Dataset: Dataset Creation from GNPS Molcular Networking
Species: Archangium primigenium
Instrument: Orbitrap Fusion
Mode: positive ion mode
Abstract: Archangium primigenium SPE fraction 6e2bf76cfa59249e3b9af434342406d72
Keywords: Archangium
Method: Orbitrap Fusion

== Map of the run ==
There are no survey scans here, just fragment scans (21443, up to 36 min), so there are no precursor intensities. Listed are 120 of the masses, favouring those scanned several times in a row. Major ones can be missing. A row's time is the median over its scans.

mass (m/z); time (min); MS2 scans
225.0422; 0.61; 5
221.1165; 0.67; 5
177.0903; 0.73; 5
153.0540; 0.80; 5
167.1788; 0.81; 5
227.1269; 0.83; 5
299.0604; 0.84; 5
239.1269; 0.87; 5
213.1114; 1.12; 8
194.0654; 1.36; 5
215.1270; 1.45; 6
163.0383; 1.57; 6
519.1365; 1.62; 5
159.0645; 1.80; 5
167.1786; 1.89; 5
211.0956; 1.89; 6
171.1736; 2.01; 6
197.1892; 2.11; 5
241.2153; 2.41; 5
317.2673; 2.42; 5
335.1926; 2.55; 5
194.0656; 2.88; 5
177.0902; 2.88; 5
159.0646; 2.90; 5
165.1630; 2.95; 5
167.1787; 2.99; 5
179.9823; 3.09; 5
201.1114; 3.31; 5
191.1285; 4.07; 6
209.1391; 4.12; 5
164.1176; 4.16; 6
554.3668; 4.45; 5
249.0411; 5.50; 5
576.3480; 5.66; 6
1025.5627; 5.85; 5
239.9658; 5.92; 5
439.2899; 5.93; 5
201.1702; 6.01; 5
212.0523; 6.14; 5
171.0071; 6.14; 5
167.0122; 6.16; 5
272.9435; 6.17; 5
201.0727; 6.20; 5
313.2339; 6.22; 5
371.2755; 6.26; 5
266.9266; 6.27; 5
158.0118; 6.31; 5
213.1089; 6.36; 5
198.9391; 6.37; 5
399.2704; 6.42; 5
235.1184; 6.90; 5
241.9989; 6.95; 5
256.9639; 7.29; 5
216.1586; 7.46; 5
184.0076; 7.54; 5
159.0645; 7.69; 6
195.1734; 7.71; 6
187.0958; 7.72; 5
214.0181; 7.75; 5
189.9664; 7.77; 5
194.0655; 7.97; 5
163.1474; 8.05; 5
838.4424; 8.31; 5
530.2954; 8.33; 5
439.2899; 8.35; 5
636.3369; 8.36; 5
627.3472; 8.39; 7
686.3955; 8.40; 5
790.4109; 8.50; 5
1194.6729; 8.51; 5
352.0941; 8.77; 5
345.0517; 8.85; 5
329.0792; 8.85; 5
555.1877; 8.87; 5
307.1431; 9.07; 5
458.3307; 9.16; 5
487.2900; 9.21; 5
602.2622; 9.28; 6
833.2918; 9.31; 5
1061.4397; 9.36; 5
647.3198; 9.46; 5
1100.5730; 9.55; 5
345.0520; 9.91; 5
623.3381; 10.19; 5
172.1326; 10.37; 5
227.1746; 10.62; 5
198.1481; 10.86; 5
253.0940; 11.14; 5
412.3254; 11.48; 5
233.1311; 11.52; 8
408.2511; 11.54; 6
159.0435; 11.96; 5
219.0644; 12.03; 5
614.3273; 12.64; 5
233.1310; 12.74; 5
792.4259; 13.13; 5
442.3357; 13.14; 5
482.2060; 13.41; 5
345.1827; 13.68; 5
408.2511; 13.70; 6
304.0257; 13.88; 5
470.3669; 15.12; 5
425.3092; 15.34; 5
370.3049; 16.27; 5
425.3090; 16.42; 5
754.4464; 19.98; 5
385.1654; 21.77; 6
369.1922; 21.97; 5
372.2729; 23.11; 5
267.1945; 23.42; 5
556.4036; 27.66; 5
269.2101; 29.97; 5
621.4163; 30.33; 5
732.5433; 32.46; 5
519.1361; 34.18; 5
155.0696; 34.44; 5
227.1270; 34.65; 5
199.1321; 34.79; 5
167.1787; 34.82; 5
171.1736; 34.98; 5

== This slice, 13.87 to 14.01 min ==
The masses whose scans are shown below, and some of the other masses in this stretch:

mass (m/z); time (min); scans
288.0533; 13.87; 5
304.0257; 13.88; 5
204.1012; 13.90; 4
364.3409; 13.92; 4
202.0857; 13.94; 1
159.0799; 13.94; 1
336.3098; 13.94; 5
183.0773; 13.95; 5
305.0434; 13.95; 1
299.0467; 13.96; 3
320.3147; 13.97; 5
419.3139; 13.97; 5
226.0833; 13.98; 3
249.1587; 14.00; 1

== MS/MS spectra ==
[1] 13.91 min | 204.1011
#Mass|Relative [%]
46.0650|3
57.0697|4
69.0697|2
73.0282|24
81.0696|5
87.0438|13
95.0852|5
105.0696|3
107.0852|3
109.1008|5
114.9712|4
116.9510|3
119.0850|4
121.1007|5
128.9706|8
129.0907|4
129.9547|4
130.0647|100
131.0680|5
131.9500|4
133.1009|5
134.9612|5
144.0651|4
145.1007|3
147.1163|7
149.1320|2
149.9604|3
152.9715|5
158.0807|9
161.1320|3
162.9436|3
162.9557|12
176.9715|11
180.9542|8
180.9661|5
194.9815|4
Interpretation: Ion C12H14NO2+, likely [M+H]+ of C12H13NO2; structure open.
Peaks:
  57.0697 C4H9+ (C8H5NO2 lost)
  73.0282 C3H5O2+ (C9H9N lost)
  81.0696 C6H9+ (C6H5NO2 lost)
  87.0438 C4H7O2+ (C8H7N lost)
  95.0852 C7H11+ (C5H3NO2 lost)
  121.1007 C9H13+ (C3HNO2 lost)
  130.0647 C9H8N+ (C3H6O2 lost)
  133.1009 C10H13+ (C2HNO2 lost)

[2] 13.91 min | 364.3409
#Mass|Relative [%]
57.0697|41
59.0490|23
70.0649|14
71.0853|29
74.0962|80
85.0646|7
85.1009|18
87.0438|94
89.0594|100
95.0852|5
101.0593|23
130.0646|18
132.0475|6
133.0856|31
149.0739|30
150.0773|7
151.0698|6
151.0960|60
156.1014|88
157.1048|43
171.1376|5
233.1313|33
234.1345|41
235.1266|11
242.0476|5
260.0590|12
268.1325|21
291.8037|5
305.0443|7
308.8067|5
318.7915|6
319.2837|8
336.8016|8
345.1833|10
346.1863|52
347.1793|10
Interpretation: Tentative composition C20H46NO4+. A better scan would help confirm this.
Peaks:
  57.0697 C4H9+
  59.0490 C3H7O+
  71.0853 C5H11+
  85.0646 C5H9O+
  85.1009 C6H13+
  87.0438 C4H7O2+
  95.0852 C7H11+
  101.0593 C5H9O2+
  151.0960 C6H15O4+
  171.1376 C10H19O2+
  319.2837 C18H39O4+ (C2H7N lost)

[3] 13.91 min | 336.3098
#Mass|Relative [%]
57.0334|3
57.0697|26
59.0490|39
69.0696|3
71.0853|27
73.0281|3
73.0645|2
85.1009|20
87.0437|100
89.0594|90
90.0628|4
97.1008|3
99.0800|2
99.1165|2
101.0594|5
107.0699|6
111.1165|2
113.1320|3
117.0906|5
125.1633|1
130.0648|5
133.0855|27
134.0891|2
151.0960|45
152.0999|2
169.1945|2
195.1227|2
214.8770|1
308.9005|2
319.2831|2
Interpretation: Tentatively Triethylene Glycol Monododecyl Ether, CCCCCCCCCCCCOCCOCCOCCO or a related isomer (C18H38O4, [M+NH4]+). Class: Organooxygen compounds.
Peaks:
  57.0697 C4H9+
  59.0490 C3H7O+
  71.0853 C5H11+
  85.1009 C6H13+
  87.0437 C4H7O2+
  101.0594 C5H9O2+
  107.0699 C4H11O3+
  117.0906 C6H13O2+
  151.0960 C6H15O4+ (C12H27N lost)

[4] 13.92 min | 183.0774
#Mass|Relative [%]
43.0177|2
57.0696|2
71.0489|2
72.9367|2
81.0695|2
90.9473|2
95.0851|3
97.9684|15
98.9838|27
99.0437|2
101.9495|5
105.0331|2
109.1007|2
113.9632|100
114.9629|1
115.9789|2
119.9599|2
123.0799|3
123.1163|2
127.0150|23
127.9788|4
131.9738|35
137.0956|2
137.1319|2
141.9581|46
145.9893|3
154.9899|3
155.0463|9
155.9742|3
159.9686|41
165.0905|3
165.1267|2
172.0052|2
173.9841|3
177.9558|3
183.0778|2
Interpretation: Tentative composition C6H16O4P+. Some main peaks are unassigned, so the spectrum may be mixed.

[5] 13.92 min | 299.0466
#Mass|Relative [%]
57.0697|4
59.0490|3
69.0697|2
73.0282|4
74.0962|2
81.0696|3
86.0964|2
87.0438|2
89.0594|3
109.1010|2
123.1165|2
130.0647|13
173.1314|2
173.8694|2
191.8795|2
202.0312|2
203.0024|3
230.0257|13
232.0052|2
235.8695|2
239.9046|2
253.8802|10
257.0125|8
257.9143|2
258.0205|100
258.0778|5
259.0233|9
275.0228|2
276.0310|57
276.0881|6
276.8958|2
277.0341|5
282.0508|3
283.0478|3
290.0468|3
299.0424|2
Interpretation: Likely iron adduct ion: FeC8H21NO5S+.

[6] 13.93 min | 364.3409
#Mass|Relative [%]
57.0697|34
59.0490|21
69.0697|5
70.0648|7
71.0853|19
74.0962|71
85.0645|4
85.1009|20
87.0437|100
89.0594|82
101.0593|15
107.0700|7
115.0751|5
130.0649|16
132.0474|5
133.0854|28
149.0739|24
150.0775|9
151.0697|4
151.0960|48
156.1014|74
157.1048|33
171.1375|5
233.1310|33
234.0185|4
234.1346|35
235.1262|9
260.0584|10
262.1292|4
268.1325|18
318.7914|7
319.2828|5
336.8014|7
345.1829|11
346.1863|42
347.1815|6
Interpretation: Tentative composition C20H46NO4+. A better scan would help confirm this.
Peaks:
  57.0697 C4H9+
  59.0490 C3H7O+
  69.0697 C5H9+
  71.0853 C5H11+
  85.0645 C5H9O+
  85.1009 C6H13+
  87.0437 C4H7O2+
  101.0593 C5H9O2+
  107.0700 C4H11O3+
  115.0751 C6H11O2+
  151.0960 C6H15O4+
  171.1375 C10H19O2+
  319.2828 C18H39O4+ (C2H7N lost)

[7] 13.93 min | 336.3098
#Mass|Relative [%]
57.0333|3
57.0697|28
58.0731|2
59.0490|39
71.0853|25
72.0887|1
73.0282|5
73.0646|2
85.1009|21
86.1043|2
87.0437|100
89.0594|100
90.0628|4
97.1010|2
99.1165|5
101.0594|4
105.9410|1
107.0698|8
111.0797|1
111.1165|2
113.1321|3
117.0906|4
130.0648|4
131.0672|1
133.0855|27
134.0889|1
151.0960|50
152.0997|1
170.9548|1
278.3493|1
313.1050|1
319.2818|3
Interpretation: Tentatively Triethylene Glycol Monododecyl Ether, CCCCCCCCCCCCOCCOCCOCCO or a related isomer (C18H38O4, [M+NH4]+). Class: Organooxygen compounds.
Peaks:
  57.0697 C4H9+
  59.0490 C3H7O+
  71.0853 C5H11+
  73.0282 C3H5O2+
  85.1009 C6H13+
  87.0437 C4H7O2+
  99.1165 C7H15+
  101.0594 C5H9O2+
  107.0698 C4H11O3+
  117.0906 C6H13O2+
  151.0960 C6H15O4+ (C12H27N lost)

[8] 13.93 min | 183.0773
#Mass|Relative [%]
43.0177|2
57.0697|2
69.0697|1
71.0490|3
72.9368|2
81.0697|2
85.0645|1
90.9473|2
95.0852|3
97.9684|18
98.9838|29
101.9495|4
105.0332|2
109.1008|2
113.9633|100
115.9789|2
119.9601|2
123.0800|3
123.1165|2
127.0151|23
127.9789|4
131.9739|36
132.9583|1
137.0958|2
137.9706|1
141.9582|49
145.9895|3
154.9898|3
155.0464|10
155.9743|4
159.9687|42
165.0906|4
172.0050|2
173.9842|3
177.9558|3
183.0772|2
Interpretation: Tentative composition C6H16O4P+. Some main peaks are unassigned, so the spectrum may be mixed.

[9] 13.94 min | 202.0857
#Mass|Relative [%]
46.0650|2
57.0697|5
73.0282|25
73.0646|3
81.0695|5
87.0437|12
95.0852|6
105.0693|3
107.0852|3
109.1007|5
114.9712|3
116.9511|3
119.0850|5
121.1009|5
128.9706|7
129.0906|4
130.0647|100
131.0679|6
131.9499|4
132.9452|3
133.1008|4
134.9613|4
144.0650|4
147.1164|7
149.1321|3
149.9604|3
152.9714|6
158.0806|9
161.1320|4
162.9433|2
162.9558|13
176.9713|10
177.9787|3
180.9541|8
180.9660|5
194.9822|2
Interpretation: Low-mass fragments fit 130.0647 C9H8N+. Possible markers: 130.0647 (indole methylene). Tentative formulas, best first: C12H12NO2+ 0.45.

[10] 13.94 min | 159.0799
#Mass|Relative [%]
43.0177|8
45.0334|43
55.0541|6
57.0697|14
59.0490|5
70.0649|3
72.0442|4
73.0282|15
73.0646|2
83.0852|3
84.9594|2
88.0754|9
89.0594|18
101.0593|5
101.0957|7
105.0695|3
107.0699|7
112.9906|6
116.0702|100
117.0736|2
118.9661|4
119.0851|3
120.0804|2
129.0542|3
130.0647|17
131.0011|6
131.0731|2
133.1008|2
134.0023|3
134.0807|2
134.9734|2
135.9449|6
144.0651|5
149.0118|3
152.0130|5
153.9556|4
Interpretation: Low-mass fragments fit 130.0647 C9H8N+. Possible markers: 130.0647 (indole methylene).

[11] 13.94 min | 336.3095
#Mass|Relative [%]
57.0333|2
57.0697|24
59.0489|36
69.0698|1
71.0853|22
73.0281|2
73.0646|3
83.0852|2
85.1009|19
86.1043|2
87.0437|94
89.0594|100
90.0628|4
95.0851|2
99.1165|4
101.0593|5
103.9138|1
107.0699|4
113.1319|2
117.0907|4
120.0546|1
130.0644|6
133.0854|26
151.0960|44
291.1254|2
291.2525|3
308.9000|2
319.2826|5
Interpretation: Tentatively Triethylene Glycol Monododecyl Ether, CCCCCCCCCCCCOCCOCCOCCO or a related isomer (C18H38O4, [M+NH4]+).
Peaks:
  57.0697 C4H9+
  59.0489 C3H7O+
  71.0853 C5H11+
  85.1009 C6H13+
  87.0437 C4H7O2+
  99.1165 C7H15+
  101.0593 C5H9O2+
  107.0699 C4H11O3+
  117.0907 C6H13O2+
  151.0960 C6H15O4+ (C12H27N lost)
  319.2826 C18H39O4+ (NH3 lost)

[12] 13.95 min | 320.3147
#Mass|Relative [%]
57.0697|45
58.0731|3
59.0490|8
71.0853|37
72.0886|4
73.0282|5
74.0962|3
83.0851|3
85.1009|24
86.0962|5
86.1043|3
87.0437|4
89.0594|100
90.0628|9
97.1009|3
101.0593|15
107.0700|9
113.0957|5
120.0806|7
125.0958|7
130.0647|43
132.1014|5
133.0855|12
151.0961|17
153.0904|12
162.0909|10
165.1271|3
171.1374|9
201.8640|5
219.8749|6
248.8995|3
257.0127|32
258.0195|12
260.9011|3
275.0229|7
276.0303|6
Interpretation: Tentative composition C18H42NO3+. The call may need more than this one scan.
Possible structures for C18H38O3 [M+NH4]+ (probability):
  2-(2-tetradecoxyethoxy)ethanol, CCCCCCCCCCCCCCOCCOCCO: 29%
  not listed: 71%
Peaks:
  57.0697 C4H9+
  59.0490 C3H7O+
  71.0853 C5H11+
  73.0282 C3H5O2+
  85.1009 C6H13+
  101.0593 C5H9O2+
  107.0700 C4H11O3+
  113.0957 C7H13O+
  125.0958 C8H13O+
  171.1374 C10H19O2+

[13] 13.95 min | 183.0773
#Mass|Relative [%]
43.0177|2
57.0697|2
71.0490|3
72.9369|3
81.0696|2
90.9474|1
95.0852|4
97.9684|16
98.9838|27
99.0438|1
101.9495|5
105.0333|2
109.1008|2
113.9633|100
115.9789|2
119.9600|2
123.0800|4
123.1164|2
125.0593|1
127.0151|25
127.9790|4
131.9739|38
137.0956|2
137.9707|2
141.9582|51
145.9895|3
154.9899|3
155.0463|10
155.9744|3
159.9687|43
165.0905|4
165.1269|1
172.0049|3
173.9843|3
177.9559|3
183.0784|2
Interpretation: Tentative composition C6H16O4P+. Some main peaks are unassigned, so the spectrum may be mixed.

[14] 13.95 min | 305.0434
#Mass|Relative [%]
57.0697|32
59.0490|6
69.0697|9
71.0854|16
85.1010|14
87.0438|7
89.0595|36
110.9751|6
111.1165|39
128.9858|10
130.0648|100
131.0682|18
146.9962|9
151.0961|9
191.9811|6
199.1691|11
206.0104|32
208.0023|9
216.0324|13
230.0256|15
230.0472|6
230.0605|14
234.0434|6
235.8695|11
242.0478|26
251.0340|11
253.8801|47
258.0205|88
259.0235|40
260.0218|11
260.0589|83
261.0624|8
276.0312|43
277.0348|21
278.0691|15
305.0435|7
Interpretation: Mass differences fit CH3NO to 260.0218. Low-mass fragments fit 130.0648 C9H8N+, 89.0595 C4H9O2+, 87.0438 C4H7O2+, 85.1010 C6H13+, 71.0854 C5H11+, 69.0697 C5H9+, 59.0490 C3H7O+, 57.0697 C4H9+. Possible markers: 130.0648 (indole methylene), 89.0595 (polyethylene glycol unit).

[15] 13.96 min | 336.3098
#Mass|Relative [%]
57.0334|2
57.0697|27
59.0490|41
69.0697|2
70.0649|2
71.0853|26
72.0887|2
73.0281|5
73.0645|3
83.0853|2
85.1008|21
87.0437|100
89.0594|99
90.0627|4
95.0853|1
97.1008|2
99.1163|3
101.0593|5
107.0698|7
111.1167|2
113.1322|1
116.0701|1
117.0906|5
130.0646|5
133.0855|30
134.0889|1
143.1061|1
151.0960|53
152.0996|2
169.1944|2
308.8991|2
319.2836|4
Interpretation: Tentatively Triethylene Glycol Monododecyl Ether, CCCCCCCCCCCCOCCOCCOCCO or a related isomer (C18H38O4, [M+NH4]+).
Peaks:
  57.0697 C4H9+
  59.0490 C3H7O+
  71.0853 C5H11+
  73.0281 C3H5O2+
  85.1008 C6H13+
  87.0437 C4H7O2+
  101.0593 C5H9O2+
  107.0698 C4H11O3+
  117.0906 C6H13O2+
  151.0960 C6H15O4+ (C12H27N lost)

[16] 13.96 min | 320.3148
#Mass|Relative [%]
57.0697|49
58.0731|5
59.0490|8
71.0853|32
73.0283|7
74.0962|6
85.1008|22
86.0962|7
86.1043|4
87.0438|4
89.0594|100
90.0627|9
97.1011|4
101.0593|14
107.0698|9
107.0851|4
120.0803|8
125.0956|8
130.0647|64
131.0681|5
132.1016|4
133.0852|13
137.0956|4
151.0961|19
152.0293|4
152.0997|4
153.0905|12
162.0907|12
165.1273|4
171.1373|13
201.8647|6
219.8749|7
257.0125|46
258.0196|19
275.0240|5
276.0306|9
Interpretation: Tentative composition C18H42NO3+. The call may need more than this one scan.
Possible structures for C18H38O3 [M+NH4]+ (probability):
  2-(2-tetradecoxyethoxy)ethanol, CCCCCCCCCCCCCCOCCOCCO: 29%
  not listed: 71%
Peaks:
  57.0697 C4H9+
  59.0490 C3H7O+
  71.0853 C5H11+
  73.0283 C3H5O2+
  85.1008 C6H13+
  97.1011 C7H13+
  101.0593 C5H9O2+
  107.0698 C4H11O3+
  107.0851 C8H11+
  125.0956 C8H13O+
  171.1373 C10H19O2+

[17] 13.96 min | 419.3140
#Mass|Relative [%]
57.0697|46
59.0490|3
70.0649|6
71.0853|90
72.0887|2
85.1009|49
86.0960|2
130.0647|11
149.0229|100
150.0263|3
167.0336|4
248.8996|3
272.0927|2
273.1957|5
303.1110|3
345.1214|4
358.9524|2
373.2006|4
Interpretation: Tentative formulas, best first: C26H43O4+ 0.77. If right, neutral C26H42O4, [M+H]+. Under C26H43O4+: assigned product ions: 167.0336 C8H7O4+, 149.0229 C8H5O3+, 85.1009 C6H13+, 71.0853 C5H11+, 57.0697 C4H9+.

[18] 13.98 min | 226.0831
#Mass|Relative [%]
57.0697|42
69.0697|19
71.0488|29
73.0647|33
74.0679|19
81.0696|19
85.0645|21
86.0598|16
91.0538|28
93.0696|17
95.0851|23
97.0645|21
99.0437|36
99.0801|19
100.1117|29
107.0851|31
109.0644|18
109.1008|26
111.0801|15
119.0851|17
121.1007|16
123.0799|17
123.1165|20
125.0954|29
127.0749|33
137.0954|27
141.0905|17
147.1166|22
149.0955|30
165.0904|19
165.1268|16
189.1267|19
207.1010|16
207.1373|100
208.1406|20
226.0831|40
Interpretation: Appears at about the same time as scan 1, and the two masses fit one molecule, C12H13NO2, as [M+H]+ there and [M+Na]+ here. That would make the ion C12H13NNaO2+.
Peaks:
  57.0697 C4H9+ (C8H4NNaO2 lost)
  69.0697 C5H9+ (C7H4NNaO2 lost)
  71.0488 C4H7O+ (C8H6NNaO lost)
  73.0647 C4H9O+ (C8H4NNaO lost)
  81.0696 C6H9+ (C6H4NNaO2 lost)
  85.0645 C5H9O+ (C7H4NNaO lost)
  86.0598 C4H8NO+ (C8H5NaO lost)
  91.0538 C7H7+ (C5H6NNaO2 lost)
  93.0696 C7H9+ (C5H4NNaO2 lost)
  95.0851 C7H11+ (C5H2NNaO2 lost)
  97.0645 C6H9O+ (C6H4NNaO lost)
  99.0437 C5H7O2+ (C7H6NNa lost)
  99.0801 C6H11O+ (C6H2NNaO lost)
  107.0851 C8H11+ (C4H2NNaO2 lost)
  109.0644 C7H9O+ (C5H4NNaO lost)
  111.0801 C7H11O+ (C5H2NNaO lost)
  119.0851 C9H11+ (C3H2NNaO2 lost)
  121.1007 C9H13+ (C3NNaO2 lost)
  123.0799 C8H11O+ (C4H2NNaO lost)
  127.0749 C7H11O2+ (C5H2NNa lost)
  149.0955 C10H13O+ (C2NNaO lost)
  226.0831 precursor

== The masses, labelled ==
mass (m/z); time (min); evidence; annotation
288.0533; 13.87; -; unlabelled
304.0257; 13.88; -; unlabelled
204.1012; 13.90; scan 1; probably C12H13NO2 [M+H]+
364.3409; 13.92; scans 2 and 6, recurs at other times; tentatively C20H46NO4+ (perhaps background, or a peak's tail)
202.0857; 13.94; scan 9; unlabelled
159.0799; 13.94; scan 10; unlabelled
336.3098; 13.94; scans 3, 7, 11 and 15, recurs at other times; tentatively Triethylene Glycol Monododecyl Ether or an isomer, C18H38O4 [M+NH4]+, usually a lab contaminant (perhaps background, or a peak's tail)
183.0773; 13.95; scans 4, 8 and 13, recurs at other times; tentatively C6H16O4P+ (the spectrum may be mixed) (perhaps background, or a peak's tail)
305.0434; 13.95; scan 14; unlabelled
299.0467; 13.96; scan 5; probably an iron adduct ion
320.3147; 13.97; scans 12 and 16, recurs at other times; tentatively C18H42NO3+ (perhaps background, or a peak's tail)
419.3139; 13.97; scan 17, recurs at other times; unlabelled (perhaps background, or a peak's tail)
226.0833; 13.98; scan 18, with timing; probably [M+Na]+ of the molecule that gives 204.1012 (C12H13NO2)
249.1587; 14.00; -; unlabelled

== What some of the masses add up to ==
- At 13.90 min, 2 masses probably come from one molecule, C12H13NO2: 204.1012 [M+H]+ and 226.0833 [M+Na]+.